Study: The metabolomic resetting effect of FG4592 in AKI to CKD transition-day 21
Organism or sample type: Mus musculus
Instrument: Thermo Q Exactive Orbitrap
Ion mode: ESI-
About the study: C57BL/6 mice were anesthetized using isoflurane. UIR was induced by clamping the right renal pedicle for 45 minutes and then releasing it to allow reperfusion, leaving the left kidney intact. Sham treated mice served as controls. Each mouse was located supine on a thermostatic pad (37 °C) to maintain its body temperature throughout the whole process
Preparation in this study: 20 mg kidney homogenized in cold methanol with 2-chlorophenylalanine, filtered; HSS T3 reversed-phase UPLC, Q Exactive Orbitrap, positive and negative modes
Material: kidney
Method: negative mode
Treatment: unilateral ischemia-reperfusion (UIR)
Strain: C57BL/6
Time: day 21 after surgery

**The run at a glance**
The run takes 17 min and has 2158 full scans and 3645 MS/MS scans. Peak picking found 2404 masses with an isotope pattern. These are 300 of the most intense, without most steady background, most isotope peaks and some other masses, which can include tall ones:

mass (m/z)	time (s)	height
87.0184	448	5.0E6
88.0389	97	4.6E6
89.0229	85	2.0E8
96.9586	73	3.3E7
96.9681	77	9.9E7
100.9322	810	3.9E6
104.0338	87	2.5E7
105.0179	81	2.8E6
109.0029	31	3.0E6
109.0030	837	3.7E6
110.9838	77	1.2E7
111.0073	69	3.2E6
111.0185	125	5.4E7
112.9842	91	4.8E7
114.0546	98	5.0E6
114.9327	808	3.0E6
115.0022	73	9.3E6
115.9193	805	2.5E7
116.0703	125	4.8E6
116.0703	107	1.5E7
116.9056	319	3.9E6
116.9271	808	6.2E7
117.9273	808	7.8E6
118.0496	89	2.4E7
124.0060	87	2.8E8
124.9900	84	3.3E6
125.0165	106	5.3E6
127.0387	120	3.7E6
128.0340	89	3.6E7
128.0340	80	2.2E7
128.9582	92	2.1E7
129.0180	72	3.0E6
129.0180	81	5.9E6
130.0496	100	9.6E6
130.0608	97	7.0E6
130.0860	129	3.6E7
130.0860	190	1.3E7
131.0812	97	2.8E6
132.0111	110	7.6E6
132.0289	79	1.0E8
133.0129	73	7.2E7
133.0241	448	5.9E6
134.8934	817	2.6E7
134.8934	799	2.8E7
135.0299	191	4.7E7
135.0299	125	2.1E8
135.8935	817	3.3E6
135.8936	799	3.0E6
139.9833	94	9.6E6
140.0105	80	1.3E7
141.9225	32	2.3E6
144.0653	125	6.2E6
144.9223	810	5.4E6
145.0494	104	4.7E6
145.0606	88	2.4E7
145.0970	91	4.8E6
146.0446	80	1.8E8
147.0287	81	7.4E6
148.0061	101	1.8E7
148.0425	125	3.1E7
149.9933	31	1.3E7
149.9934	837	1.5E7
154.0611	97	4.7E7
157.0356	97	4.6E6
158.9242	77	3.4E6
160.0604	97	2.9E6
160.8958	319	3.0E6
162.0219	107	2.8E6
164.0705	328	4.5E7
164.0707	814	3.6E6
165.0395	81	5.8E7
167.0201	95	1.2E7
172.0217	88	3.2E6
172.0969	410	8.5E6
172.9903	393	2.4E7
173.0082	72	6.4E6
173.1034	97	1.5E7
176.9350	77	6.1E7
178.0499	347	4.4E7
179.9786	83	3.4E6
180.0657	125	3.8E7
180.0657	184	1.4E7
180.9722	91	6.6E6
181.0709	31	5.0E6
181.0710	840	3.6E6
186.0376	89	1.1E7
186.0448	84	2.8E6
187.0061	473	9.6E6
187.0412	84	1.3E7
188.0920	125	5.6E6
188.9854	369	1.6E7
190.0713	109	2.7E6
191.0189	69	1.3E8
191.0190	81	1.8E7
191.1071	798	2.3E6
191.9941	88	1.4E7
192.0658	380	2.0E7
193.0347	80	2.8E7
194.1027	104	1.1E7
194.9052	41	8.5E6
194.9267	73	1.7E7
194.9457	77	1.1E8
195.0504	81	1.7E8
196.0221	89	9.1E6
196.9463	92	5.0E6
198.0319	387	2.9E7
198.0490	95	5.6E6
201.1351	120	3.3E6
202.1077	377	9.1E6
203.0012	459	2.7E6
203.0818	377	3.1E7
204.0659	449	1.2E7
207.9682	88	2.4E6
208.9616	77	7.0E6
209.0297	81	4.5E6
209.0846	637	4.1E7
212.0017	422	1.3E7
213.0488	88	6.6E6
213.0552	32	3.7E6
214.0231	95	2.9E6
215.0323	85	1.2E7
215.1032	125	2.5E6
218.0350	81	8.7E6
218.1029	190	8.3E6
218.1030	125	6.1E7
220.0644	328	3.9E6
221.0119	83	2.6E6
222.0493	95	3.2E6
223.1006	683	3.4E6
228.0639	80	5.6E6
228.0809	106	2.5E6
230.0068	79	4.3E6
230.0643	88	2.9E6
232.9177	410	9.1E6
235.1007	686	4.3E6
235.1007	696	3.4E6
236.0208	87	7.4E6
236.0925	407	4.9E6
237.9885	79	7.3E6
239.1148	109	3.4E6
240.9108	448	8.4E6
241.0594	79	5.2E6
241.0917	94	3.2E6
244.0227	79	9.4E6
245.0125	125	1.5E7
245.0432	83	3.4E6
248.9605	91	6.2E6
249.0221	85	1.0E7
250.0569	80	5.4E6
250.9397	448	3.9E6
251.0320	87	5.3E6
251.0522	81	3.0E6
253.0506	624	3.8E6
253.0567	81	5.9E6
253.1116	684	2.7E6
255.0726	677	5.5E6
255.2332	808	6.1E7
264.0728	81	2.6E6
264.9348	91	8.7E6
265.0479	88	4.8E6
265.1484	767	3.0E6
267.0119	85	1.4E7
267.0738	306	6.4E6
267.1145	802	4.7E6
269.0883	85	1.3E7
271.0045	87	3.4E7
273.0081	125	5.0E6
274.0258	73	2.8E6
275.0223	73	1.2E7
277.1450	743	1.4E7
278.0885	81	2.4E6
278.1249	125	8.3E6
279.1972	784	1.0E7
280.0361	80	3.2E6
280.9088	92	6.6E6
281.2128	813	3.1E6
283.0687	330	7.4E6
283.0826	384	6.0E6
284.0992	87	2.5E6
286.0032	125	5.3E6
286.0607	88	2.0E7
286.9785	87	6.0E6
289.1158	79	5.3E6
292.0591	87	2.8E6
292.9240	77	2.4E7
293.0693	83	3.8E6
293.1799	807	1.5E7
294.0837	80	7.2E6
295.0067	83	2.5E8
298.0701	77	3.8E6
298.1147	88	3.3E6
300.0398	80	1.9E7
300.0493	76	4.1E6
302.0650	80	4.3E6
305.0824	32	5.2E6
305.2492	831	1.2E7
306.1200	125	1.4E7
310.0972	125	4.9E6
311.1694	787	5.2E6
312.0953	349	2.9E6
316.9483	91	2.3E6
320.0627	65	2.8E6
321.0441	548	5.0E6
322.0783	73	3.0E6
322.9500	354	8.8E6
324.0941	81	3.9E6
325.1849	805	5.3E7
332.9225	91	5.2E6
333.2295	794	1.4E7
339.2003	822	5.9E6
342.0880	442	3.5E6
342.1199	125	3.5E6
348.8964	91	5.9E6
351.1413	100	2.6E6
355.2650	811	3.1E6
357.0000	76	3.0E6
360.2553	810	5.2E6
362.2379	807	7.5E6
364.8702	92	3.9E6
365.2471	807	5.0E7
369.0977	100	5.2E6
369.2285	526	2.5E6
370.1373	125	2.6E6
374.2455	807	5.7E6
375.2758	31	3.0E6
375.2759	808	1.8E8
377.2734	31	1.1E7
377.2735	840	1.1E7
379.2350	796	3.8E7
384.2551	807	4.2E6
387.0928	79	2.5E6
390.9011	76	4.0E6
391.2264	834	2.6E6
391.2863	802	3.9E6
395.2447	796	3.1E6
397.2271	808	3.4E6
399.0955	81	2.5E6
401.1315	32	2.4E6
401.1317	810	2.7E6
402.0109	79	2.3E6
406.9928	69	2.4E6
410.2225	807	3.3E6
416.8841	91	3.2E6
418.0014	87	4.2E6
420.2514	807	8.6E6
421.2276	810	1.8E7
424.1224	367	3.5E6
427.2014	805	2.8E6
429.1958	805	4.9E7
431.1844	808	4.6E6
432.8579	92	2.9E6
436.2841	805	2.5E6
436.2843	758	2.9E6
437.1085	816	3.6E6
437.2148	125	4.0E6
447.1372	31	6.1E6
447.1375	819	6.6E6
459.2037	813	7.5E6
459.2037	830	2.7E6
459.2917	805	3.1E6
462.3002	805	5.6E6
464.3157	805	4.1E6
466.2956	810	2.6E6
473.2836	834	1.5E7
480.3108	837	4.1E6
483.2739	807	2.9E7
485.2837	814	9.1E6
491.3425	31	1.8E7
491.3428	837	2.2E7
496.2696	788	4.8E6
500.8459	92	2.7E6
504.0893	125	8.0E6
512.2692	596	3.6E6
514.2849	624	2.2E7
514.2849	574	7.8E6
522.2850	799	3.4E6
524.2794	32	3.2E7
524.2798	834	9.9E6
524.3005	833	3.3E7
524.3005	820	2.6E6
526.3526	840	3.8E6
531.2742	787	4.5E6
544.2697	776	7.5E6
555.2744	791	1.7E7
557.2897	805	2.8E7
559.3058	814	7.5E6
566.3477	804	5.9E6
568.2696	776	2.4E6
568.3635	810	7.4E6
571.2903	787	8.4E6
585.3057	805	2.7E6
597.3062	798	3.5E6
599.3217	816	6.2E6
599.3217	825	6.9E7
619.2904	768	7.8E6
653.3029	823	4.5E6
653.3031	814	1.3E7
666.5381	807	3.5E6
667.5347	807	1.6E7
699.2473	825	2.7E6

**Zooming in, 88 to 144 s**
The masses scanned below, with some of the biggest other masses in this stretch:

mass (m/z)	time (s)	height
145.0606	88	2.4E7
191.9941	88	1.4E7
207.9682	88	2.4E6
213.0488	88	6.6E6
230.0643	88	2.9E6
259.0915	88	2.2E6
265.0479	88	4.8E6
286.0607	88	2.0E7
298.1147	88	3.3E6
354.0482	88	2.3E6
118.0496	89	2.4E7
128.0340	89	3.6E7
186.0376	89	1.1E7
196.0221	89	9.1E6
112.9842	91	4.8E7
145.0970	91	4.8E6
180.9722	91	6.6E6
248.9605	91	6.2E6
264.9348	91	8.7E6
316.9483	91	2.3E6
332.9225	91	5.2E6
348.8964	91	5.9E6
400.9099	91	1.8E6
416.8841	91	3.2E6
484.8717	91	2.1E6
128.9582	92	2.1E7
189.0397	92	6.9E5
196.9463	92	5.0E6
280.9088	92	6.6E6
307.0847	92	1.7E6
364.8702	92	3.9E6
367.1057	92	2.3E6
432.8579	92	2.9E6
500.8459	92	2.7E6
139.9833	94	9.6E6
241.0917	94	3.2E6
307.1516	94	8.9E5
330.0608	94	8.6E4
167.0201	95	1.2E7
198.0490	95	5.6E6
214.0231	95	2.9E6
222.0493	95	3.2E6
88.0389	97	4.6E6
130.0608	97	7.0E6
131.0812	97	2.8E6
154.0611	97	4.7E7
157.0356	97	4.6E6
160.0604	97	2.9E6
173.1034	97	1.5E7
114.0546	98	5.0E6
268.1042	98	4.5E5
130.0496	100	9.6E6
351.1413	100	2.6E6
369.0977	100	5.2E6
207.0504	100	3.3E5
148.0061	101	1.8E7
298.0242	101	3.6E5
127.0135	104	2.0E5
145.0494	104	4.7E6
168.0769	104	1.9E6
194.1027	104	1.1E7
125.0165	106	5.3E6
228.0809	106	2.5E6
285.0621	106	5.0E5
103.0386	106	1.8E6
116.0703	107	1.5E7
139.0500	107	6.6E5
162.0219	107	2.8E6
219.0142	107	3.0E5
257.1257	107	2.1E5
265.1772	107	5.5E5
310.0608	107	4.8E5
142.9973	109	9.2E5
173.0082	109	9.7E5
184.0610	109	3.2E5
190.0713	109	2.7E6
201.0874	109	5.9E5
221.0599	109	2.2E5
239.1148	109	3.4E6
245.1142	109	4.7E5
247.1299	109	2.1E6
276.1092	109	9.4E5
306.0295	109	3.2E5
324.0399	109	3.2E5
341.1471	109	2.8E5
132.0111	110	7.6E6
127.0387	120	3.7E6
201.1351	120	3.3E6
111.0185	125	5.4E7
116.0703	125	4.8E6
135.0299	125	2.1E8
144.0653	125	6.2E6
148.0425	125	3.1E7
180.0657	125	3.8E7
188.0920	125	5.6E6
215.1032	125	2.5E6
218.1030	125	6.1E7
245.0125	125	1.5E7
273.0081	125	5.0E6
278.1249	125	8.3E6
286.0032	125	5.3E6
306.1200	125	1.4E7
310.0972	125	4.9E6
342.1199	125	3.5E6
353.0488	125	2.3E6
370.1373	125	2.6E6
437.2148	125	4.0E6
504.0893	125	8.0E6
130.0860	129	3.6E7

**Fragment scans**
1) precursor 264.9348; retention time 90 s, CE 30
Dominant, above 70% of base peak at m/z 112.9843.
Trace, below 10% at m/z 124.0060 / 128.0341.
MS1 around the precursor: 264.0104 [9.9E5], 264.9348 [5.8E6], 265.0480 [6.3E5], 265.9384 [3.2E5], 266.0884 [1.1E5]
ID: Likely inorganic or metal-containing ion.

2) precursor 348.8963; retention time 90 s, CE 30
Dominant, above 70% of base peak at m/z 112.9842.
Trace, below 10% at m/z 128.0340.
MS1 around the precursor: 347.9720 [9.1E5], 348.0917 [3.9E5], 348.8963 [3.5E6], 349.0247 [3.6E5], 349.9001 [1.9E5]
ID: Likely salt cluster ion: C5H3O8F3NaK2-.

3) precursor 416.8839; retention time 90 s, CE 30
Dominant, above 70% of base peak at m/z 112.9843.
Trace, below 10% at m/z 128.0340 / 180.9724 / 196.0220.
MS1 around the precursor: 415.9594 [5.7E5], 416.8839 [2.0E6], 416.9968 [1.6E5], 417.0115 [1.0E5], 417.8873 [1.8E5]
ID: Likely inorganic or metal-containing ion.

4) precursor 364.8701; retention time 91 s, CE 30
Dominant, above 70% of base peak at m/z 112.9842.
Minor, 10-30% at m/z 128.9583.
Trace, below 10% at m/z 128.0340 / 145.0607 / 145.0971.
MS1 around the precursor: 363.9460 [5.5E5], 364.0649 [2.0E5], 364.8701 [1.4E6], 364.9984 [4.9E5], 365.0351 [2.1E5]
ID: Likely inorganic or metal-containing ion.

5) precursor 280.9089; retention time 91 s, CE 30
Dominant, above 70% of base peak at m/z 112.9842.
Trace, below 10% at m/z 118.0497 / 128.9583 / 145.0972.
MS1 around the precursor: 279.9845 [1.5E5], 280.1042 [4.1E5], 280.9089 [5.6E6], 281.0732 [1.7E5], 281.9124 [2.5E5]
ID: Likely salt cluster ion: C4H4O8NaK2-.

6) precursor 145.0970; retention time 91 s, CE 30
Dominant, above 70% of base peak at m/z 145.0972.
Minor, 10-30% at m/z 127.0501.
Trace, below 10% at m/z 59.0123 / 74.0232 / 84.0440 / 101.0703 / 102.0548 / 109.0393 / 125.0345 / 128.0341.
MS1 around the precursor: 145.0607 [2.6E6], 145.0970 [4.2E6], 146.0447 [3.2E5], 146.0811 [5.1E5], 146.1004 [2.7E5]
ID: Composition C6H13N2O2-; not identified further. A better scan would help confirm this.

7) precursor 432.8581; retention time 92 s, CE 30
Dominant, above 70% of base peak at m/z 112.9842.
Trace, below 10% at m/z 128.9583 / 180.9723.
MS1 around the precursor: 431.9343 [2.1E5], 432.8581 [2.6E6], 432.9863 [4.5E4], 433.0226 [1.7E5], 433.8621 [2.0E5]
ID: Likely inorganic or metal-containing ion.

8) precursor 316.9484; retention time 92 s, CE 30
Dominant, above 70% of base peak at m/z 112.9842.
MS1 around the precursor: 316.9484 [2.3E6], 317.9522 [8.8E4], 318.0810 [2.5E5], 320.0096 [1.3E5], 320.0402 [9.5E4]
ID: Likely salt cluster ion: C5H5O10Na4-.

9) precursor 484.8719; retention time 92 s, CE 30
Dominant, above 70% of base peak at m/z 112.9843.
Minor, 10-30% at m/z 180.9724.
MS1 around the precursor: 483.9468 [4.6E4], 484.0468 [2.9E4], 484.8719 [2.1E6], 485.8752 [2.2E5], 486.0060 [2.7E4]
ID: Likely inorganic or metal-containing ion.

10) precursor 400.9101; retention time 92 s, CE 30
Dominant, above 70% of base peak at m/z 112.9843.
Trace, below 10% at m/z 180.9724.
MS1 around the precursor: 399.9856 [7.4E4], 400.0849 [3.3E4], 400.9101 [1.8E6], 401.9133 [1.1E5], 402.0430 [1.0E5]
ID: Likely salt cluster ion: C6H6O12Na4K-.

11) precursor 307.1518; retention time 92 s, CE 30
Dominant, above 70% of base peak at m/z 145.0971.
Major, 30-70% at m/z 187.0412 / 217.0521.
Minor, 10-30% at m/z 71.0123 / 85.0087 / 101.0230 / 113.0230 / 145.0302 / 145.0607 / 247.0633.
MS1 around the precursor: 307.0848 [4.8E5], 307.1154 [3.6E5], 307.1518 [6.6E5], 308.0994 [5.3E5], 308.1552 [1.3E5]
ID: Likely fructosyl-lysine, NC(CCCCNCC(=O)C(O)C(O)C(O)CO)C(=O)O (C12H24N2O7, [M-H]-). A better scan would help confirm this. The spectrum may be mixed.
Structure candidates for C12H24N2O7 [M-H]-, most likely first:
- 74% fructosyl-lysine, NC(CCCCNCC(=O)C(O)C(O)C(O)CO)C(=O)O
- 26% none of these
Fragment ions:
- 145.0971 C6H13N2O2- (piece *NCCCCC(N)C(=O)O)
- 145.0607 C5H9N2O3-
- 113.0230 C5H5O3-
- 101.0230 C4H5O3-
- 71.0123 C3H3O2-

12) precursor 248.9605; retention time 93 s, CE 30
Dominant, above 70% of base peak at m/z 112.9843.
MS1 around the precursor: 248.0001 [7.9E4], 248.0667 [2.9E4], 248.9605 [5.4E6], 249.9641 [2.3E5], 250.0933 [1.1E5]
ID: Likely salt cluster ion: C4O4F6Na-.

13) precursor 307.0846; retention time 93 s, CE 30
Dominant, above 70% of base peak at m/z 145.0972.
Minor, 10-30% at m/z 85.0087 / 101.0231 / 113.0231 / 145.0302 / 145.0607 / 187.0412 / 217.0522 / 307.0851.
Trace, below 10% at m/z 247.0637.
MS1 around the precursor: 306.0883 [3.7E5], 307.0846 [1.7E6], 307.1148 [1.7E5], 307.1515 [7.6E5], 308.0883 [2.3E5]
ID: Tentative composition C12H19O7S-. This spectrum alone may not be enough to confirm it. Some main peaks are unassigned, so the spectrum may be mixed.

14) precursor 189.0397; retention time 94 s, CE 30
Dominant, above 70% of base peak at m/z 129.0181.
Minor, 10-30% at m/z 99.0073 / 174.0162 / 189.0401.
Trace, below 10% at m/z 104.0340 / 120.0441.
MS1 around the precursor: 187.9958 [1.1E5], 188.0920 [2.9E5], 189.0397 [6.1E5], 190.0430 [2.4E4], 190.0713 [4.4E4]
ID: Composition C7H9O6-; not identified further.
Fragment ions:
- 189.0401 C7H9O6- (precursor)
- 129.0181 C5H5O4- (C2H4O2 lost)
- 99.0073 C4H3O3- (C3H6O3 lost)

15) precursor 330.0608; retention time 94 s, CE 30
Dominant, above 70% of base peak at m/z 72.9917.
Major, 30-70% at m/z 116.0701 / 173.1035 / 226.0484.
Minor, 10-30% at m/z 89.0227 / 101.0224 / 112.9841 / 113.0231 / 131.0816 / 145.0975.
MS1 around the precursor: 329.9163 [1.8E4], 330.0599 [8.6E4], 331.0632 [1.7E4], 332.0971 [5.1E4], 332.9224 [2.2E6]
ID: Fragments with one fitting formula: 116.0701 C5H10NO2-, 89.0227 C3H5O3-, 72.9917 C2HO3-.

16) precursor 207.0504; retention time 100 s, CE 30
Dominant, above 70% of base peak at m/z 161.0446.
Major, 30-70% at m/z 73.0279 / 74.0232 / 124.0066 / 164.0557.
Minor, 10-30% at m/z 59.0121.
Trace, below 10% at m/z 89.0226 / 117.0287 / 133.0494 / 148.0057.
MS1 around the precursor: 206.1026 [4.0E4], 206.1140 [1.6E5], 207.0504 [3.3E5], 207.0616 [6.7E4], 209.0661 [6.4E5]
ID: Composition C7H11O7-; not identified further.
Fragment ions:
- 161.0446 C6H9O5- (CH2O2 lost)
- 133.0494 C5H9O4- (C2H2O3 lost)
- 89.0226 C3H5O3-
- 73.0279 C3H5O2-
- 59.0121 C2H3O2-

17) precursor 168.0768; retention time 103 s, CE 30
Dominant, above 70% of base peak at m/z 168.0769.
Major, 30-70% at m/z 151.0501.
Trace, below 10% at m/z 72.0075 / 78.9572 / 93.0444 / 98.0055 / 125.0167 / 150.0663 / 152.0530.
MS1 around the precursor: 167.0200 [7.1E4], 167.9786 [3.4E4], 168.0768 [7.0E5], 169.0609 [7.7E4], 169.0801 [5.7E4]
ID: Composition C7H10N3O2-; not identified further.
Fragment ions:
- 168.0769 C7H10N3O2- (precursor)
- 151.0501 C7H7N2O2- (NH3 lost)
- 150.0663 C7H8N3O- (H2O lost)
- 93.0444 C5H5N2- (C2H5NO2 lost)
- 72.0075 C2H2NO2- (C5H8N2 lost)

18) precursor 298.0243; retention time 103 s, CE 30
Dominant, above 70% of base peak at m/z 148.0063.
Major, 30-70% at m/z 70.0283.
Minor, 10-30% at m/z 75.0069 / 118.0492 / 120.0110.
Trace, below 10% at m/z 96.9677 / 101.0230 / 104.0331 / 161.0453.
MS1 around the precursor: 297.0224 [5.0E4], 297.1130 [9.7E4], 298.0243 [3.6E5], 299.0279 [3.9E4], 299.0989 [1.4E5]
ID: Tentative formulas, best first: C8H14NO7P2- 0.73. Top candidate: [M-H]- of C8H15NO7P2. Under C8H14NO7P2-: fragments: 118.0492 C4H8NO3-, 104.0331 C3H6NO3-, 101.0230 C4H5O3-, 96.9677 H2O4P-, 75.0069 C2H3O3-, 70.0283 C3H4NO-.

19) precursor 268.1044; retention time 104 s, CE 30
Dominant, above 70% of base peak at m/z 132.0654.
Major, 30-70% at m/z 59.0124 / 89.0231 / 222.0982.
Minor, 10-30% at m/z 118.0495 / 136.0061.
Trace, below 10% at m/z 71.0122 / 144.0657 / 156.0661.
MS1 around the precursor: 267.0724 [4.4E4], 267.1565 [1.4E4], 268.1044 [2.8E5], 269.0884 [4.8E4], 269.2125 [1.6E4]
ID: Composition C9H18NO8-; not identified further. Likely class: Organooxygen compounds. Another ion of the same compound would help confirm this.
Fragment ions:
- 222.0982 C8H16NO6- (CH2O2 lost)
- 156.0661 C7H10NO3-
- 144.0657 C6H10NO3-
- 132.0654 C5H10NO3-
- 118.0495 C4H8NO3-
- 89.0231 C3H5O3-
- 71.0122 C3H3O2-
- 59.0124 C2H3O2-

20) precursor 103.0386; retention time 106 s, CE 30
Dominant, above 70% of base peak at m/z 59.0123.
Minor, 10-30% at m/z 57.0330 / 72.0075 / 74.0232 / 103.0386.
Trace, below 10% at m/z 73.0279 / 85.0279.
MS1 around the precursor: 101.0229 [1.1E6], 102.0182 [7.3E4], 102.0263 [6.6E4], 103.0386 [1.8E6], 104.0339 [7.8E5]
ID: Composition C4H7O3-; not identified further. Possibly formed in the source.
Fragment ions:
- 103.0386 C4H7O3- (precursor)
- 85.0279 C4H5O2- (H2O lost)
- 73.0279 C3H5O2- (CH2O lost)
- 59.0123 C2H3O2- (C2H4O lost)
- 57.0330 C3H5O- (CH2O2 lost)

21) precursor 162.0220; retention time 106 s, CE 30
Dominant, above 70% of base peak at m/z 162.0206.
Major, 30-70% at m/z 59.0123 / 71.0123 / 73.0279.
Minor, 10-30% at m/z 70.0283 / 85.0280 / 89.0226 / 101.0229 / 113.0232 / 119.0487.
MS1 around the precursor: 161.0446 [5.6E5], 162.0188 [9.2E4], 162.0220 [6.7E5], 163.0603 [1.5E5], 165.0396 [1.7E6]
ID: Tentative composition C5H8NO3S-. Another ion of the same compound would help confirm this.
Fragment ions:
- 162.0206 C5H8NO3S- (precursor)
- 113.0232 C5H5O3- (H3NS lost)
- 101.0229 C4H5O3- (CH3NS lost)
- 89.0226 C3H5O3- (C2H3NS lost)
- 85.0280 C4H5O2- (CH3NOS lost)
- 73.0279 C3H5O2- (C2H3NOS lost)
- 71.0123 C3H3O2- (C2H5NOS lost)
- 70.0283 C3H4NO- (C2H4O2S lost)
- 59.0123 C2H3O2-

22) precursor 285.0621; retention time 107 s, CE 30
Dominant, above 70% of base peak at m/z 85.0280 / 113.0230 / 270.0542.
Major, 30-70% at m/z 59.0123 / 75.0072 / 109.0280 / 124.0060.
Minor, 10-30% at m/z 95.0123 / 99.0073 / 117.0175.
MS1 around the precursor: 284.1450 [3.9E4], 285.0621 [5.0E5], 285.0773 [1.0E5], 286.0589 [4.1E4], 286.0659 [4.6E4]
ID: C12H13O8-; most likely C12H14O8 as [M-H]-. No structure assigned.
Structure candidates for C12H14O8 [M-H]-, most likely first:
- 10% Diphenol glucuronide, O=C(O)C1OC(Oc2ccccc2O)C(O)C(O)C1O
- 9% Quinol glucuronide, O=C(O)C1OC(Oc2ccc(O)cc2)C(O)C(O)C1O
- 9% O=C(O)C1OC(Oc2cccc(O)c2)C(O)C(O)C1O
- 72% none of these
Fragment ions:
- 117.0175 C4H5O4-
- 113.0230 C5H5O3-
- 109.0280 C6H5O2-
- 99.0073 C4H3O3-
- 95.0123 C5H3O2-
- 85.0280 C4H5O2-
- 75.0072 C2H3O3-
- 59.0123 C2H3O2-

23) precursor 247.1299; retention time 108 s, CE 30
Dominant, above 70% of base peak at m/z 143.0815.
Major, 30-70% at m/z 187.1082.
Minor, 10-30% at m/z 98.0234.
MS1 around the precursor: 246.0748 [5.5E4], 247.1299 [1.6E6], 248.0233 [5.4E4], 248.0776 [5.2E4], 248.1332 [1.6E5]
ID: Neutral losses: C2H4O2 to 187.1082. Tentative formulas, best first: C10H19N2O5- 0.71. Top candidate: [M-H]- of C10H20N2O5. Under C10H19N2O5-: assigned product ions: 187.1082 C8H15N2O3-, 143.0815 C6H11N2O2-, 98.0234 C4H4NO2-.

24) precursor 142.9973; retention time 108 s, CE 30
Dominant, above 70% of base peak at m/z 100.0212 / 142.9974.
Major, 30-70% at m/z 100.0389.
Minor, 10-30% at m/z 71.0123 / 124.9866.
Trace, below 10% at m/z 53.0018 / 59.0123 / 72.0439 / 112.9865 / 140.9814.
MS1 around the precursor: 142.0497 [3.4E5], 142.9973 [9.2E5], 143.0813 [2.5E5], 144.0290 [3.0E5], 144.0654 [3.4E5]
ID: Composition C5H3O5-; not identified further. A better scan would help confirm this.

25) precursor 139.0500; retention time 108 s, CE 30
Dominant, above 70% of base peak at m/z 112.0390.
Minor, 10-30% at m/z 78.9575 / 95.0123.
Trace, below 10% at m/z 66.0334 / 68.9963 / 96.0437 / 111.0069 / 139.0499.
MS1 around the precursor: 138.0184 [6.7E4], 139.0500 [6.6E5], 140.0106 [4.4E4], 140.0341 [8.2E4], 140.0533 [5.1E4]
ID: C6H7N2O2-; most likely C6H8N2O2 as [M-H]-. No structure assigned.
Fragment ions:
- 139.0499 C6H7N2O2- (precursor)
- 112.0390 C5H6NO2- (HCN lost)
- 96.0437 C5H6NO- (HNCO lost)
- 95.0123 C5H3O2- (CH4N2 lost)
- 68.9963 C3HO2- (C3H6N2 lost)
- 66.0334 C4H4N- (C2H3NO2 lost)

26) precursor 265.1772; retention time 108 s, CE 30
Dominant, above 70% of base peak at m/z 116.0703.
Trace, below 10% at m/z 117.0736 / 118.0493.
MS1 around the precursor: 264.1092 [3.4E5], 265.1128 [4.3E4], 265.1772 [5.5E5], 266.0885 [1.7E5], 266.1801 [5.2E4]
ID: Fragments with one fitting formula: 118.0493 C4H8NO3-, 116.0703 C5H10NO2-. Tentative formulas, best first: C11H25N2O5- 0.20.

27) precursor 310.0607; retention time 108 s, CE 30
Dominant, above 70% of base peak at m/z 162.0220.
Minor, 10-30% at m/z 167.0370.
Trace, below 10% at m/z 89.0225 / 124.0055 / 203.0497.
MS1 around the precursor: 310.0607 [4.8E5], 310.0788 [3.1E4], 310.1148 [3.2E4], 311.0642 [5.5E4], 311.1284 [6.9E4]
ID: Tentative composition C10H11F3N3O5-. Another ion of the same compound would help confirm this.
Fragment ions:
- 124.0055 C2H3FNO4-
- 89.0225 C3H5O3-

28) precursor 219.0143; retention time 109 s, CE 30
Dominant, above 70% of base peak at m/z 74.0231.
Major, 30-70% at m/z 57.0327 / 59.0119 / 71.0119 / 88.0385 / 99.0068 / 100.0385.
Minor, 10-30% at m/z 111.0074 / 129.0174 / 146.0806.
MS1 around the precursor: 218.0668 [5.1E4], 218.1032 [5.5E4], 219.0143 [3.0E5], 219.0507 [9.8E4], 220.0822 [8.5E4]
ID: Composition C7H7O8-; not identified further. Another ion of the same compound would help confirm this.

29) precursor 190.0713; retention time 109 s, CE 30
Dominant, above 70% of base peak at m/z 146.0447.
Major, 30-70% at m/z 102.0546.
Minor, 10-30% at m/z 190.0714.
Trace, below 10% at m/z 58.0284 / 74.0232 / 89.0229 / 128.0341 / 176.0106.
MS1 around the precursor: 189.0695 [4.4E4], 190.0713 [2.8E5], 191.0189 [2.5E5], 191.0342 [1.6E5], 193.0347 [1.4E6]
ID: Composition C7H12NO5-; not identified further.
Fragment ions:
- 190.0714 C7H12NO5- (precursor)
- 146.0447 C5H8NO4- (C2H4O lost)
- 128.0341 C5H6NO3- (C2H6O2 lost)
- 102.0546 C4H8NO2- (C3H4O3 lost)
- 89.0229 C3H5O3-
- 74.0232 C2H4NO2-
- 58.0284 C2H4NO-

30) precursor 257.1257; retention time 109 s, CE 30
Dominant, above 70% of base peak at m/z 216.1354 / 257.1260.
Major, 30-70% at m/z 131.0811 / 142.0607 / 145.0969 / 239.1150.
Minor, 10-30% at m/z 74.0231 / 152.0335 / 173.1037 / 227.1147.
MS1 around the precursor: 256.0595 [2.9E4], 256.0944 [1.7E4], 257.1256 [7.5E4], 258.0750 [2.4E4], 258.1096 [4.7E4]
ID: Neutral losses: H2O to 239.1150, CH2O to 227.1147. Fragments with one fitting formula: 74.0231 C2H4NO2-. Commonly read as 74.0231 (glycinate), though other structures fit.

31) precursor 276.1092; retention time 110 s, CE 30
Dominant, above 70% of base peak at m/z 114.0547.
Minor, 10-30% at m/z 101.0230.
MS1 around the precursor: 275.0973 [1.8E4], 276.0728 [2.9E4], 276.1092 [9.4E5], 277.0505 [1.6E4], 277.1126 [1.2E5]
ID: Neutral losses: C6H10O5 to 114.0547. Tentative formulas, best first: C11H18NO7- 0.61. Top candidate: [M-H]- of C11H19NO7. Under C11H18NO7-: assigned ions: 114.0547 C5H8NO2-, 101.0230 C4H5O3-.

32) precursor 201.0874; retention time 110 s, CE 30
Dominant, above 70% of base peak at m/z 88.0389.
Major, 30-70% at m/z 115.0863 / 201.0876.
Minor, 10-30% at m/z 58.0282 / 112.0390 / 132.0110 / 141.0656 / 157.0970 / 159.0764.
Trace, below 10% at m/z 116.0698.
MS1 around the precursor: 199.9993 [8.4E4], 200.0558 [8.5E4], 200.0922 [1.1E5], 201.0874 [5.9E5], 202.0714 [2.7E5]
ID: Composition C8H13N2O4-; not identified further.
Fragment ions:
- 201.0876 C8H13N2O4- (precursor)
- 159.0764 C6H11N2O3- (C2H2O lost)
- 157.0970 C7H13N2O2- (CO2 lost)
- 141.0656 C6H9N2O2- (C2H4O2 lost)
- 116.0698 C5H10NO2- (C3H3NO2 lost)
- 115.0863 C5H11N2O- (C3H2O3 lost)
- 112.0390 C5H6NO2- (C3H7NO2 lost)
- 88.0389 C3H6NO2-
- 58.0282 C2H4NO-

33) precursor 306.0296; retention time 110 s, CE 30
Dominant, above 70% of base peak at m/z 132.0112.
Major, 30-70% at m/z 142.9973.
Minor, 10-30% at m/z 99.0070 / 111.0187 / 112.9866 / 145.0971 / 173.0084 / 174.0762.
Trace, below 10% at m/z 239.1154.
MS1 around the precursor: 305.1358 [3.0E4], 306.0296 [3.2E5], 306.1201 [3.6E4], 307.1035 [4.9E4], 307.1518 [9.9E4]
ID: Fragments with one fitting formula: 142.9973 C5H3O5-.

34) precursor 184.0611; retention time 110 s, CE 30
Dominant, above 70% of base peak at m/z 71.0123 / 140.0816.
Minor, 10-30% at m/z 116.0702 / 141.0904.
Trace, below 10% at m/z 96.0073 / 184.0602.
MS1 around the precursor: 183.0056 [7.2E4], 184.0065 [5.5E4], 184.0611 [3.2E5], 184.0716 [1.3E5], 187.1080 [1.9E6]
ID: Composition C8H10NO4-; not identified further.
Fragment ions:
- 184.0602 C8H10NO4- (precursor)
- 96.0073 C4H2NO2- (C4H8O2 lost)
- 71.0123 C3H3O2-

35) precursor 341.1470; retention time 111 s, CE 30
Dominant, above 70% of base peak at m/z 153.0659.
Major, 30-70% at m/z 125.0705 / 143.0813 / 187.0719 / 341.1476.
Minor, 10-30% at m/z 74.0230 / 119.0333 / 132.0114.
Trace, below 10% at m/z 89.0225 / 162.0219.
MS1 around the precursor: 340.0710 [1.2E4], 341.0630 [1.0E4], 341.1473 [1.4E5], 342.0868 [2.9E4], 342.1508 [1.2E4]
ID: Fragments with one fitting formula: 89.0225 C3H5O3-, 74.0230 C2H4NO2-. Commonly read as 74.0230 (glycinate), though other structures fit. Tentative formulas, best first: C12H26N2O7P- 0.10.

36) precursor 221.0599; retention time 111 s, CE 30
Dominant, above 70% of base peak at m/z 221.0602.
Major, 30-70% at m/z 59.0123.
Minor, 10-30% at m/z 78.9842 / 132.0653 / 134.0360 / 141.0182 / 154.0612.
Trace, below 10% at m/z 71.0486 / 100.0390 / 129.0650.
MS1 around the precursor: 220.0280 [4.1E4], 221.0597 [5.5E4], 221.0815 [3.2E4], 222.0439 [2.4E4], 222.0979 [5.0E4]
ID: Fragments with one fitting formula: 59.0123 C2H3O2-. Tentative formulas, best first: C7H13N2O4S- 0.47.

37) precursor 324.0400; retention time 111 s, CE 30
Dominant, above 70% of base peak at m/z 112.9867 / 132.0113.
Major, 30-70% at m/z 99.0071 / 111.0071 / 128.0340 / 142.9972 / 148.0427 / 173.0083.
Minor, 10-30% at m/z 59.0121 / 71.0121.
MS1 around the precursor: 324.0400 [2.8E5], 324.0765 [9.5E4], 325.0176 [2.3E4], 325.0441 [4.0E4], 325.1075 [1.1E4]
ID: Fragments with one fitting formula: 142.9972 C5H3O5-, 71.0121 C3H3O2-, 59.0121 C2H3O2-.

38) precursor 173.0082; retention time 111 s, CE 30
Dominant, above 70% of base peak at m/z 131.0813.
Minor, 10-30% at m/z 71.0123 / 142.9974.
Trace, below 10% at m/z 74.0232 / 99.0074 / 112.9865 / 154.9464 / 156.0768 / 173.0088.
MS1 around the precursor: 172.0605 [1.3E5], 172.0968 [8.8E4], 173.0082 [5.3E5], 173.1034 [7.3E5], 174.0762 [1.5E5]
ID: Composition C6H5O6-; not identified further. Some main peaks are unassigned, so the spectrum may be mixed. The spectrum may be mixed.

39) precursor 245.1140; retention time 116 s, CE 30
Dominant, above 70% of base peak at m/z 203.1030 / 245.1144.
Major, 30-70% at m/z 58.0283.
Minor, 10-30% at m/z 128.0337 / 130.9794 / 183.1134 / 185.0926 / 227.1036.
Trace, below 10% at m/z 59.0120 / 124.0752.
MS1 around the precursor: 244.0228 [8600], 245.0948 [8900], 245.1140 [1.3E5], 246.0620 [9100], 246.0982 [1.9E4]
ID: Composition C10H17N2O5-; not identified further.
Fragment ions:
- 245.1144 C10H17N2O5- (precursor)
- 227.1036 C10H15N2O4- (H2O lost)
- 203.1030 C8H15N2O4- (C2H2O lost)
- 185.0926 C8H13N2O3- (C2H4O2 lost)
- 183.1134 C9H15N2O2- (CH2O3 lost)
- 128.0337 C5H6NO3-
- 124.0752 C7H10NO-
- 59.0120 C2H3O2-
- 58.0283 C2H4NO-

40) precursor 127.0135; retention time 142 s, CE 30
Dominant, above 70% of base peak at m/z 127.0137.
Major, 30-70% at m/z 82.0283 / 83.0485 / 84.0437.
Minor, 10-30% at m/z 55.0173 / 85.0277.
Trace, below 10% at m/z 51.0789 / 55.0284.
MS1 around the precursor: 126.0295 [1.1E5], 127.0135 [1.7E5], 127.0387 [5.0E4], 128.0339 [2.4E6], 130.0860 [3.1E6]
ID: Fragments with one fitting formula: 55.0284 C2H3N2-, 55.0173 C3H3O-.

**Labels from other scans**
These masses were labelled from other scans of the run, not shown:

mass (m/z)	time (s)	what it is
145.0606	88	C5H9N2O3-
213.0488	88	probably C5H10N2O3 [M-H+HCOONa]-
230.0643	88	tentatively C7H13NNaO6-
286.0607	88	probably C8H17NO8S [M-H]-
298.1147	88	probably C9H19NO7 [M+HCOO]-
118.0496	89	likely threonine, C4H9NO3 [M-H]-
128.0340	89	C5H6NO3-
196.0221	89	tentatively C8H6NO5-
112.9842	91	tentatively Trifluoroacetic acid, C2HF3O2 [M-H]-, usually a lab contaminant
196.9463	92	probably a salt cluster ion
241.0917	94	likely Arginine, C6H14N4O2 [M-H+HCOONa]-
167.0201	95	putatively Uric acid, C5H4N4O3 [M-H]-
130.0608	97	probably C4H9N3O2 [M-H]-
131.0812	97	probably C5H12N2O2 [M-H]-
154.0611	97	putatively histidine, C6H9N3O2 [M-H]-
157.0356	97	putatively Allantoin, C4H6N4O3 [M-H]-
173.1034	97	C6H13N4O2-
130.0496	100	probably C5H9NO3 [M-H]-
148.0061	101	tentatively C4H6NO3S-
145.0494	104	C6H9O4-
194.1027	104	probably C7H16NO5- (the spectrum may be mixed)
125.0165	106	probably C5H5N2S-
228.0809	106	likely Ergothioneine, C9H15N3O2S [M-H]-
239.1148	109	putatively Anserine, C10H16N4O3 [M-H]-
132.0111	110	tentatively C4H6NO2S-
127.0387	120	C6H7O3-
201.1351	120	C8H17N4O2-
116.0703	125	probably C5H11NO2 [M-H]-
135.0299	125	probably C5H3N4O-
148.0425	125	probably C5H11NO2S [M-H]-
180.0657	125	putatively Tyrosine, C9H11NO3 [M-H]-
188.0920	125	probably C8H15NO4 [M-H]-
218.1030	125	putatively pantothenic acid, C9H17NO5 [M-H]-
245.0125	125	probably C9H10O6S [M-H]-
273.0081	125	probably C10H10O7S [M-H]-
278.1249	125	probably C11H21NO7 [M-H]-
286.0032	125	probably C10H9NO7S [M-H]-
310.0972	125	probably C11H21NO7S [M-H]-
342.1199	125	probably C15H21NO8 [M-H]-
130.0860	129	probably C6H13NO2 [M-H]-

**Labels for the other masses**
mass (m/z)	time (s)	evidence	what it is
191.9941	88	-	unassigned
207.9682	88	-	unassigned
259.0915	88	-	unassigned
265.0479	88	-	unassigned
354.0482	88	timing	probably [M-H+HCOONa]- of the molecule that gives 286.0607 (C8H17NO8S)
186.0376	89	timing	probably [M-H+HCOONa]- of the molecule that gives 118.0496 (likely threonine)
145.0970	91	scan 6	probably C6H13N2O2-
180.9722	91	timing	probably [M-H+HCOONa]- of the molecule that gives 112.9842 (tentatively Trifluoroacetic acid), usually a lab contaminant
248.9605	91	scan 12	probably a salt cluster ion
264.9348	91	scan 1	probably an inorganic or metal-containing ion
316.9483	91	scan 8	probably a salt cluster ion
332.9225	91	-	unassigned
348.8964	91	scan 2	probably a salt cluster ion
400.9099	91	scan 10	probably a salt cluster ion
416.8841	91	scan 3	probably an inorganic or metal-containing ion
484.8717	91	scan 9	probably an inorganic or metal-containing ion
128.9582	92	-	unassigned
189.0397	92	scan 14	C7H9O6-
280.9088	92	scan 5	probably a salt cluster ion
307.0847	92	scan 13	tentatively C12H19O7S- (the spectrum may be mixed)
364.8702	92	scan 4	probably an inorganic or metal-containing ion
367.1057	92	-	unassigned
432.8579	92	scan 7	probably an inorganic or metal-containing ion
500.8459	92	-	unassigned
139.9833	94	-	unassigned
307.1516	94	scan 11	likely fructosyl-lysine, C12H24N2O7 [M-H]- (the spectrum may be mixed)
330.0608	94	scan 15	unassigned
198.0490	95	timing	probably [M-H+HCOONa]- of the molecule that gives 130.0608 (C4H9N3O2)
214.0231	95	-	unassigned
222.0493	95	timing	probably [M-H+HCOONa]- of the molecule that gives 154.0611 (putatively histidine)
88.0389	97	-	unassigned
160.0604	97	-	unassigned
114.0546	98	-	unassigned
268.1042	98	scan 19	probably C9H18NO8-
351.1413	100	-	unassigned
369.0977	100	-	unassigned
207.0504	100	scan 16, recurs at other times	C7H11O7- (perhaps background, or a peak's tail)
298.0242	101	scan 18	unassigned
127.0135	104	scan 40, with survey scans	probably an isotope peak of 125.0165
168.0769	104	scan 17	C7H10N3O2-
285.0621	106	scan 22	probably C12H14O8 [M-H]-
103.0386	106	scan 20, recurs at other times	C4H7O3- (perhaps background, or a peak's tail)
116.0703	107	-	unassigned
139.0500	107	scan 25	probably C6H8N2O2 [M-H]-
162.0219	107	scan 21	tentatively C5H8NO3S-
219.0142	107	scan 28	probably C7H7O8-
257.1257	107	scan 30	unassigned
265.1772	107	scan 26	unassigned
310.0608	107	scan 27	tentatively C10H11F3N3O5-
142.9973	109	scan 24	probably C5H3O5-
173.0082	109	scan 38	probably C6H5O6- (the spectrum may be mixed)
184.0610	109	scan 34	C8H10NO4-
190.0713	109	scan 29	C7H12NO5-
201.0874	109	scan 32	C8H13N2O4-
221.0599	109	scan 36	unassigned
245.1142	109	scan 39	C10H17N2O5-
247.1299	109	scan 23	unassigned
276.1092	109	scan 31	unassigned
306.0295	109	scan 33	unassigned
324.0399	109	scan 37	unassigned
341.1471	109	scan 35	unassigned
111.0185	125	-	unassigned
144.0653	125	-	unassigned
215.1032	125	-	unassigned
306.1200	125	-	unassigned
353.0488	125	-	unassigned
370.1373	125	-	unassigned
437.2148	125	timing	probably [2M-H]- of the molecule that gives 218.1030 (putatively pantothenic acid)
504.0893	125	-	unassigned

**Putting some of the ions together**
- At 88 s, 2 masses probably come from one molecule, C8H17NO8S: 286.0607 [M-H]- and 354.0482 [M-H+HCOONa]-.
- At 89 s, 2 masses probably come from one molecule, likely threonine (C4H9NO3): 118.0496 [M-H]- and 186.0376 [M-H+HCOONa]-.
- At 91 s, 2 masses probably come from one molecule, tentatively Trifluoroacetic acid (C2HF3O2), usually a lab contaminant: 112.9842 [M-H]- and 180.9722 [M-H+HCOONa]-.
- At 97 s, 2 masses probably come from one molecule, putatively histidine (C6H9N3O2): 154.0611 [M-H]- and 222.0493 [M-H+HCOONa]-.
- At 97 s, 2 masses probably come from one molecule, C4H9N3O2: 130.0608 [M-H]- and 198.0490 [M-H+HCOONa]-.
- At 125 s, 2 masses probably come from one molecule, putatively pantothenic acid (C9H17NO5): 218.1030 [M-H]- and 437.2148 [2M-H]-.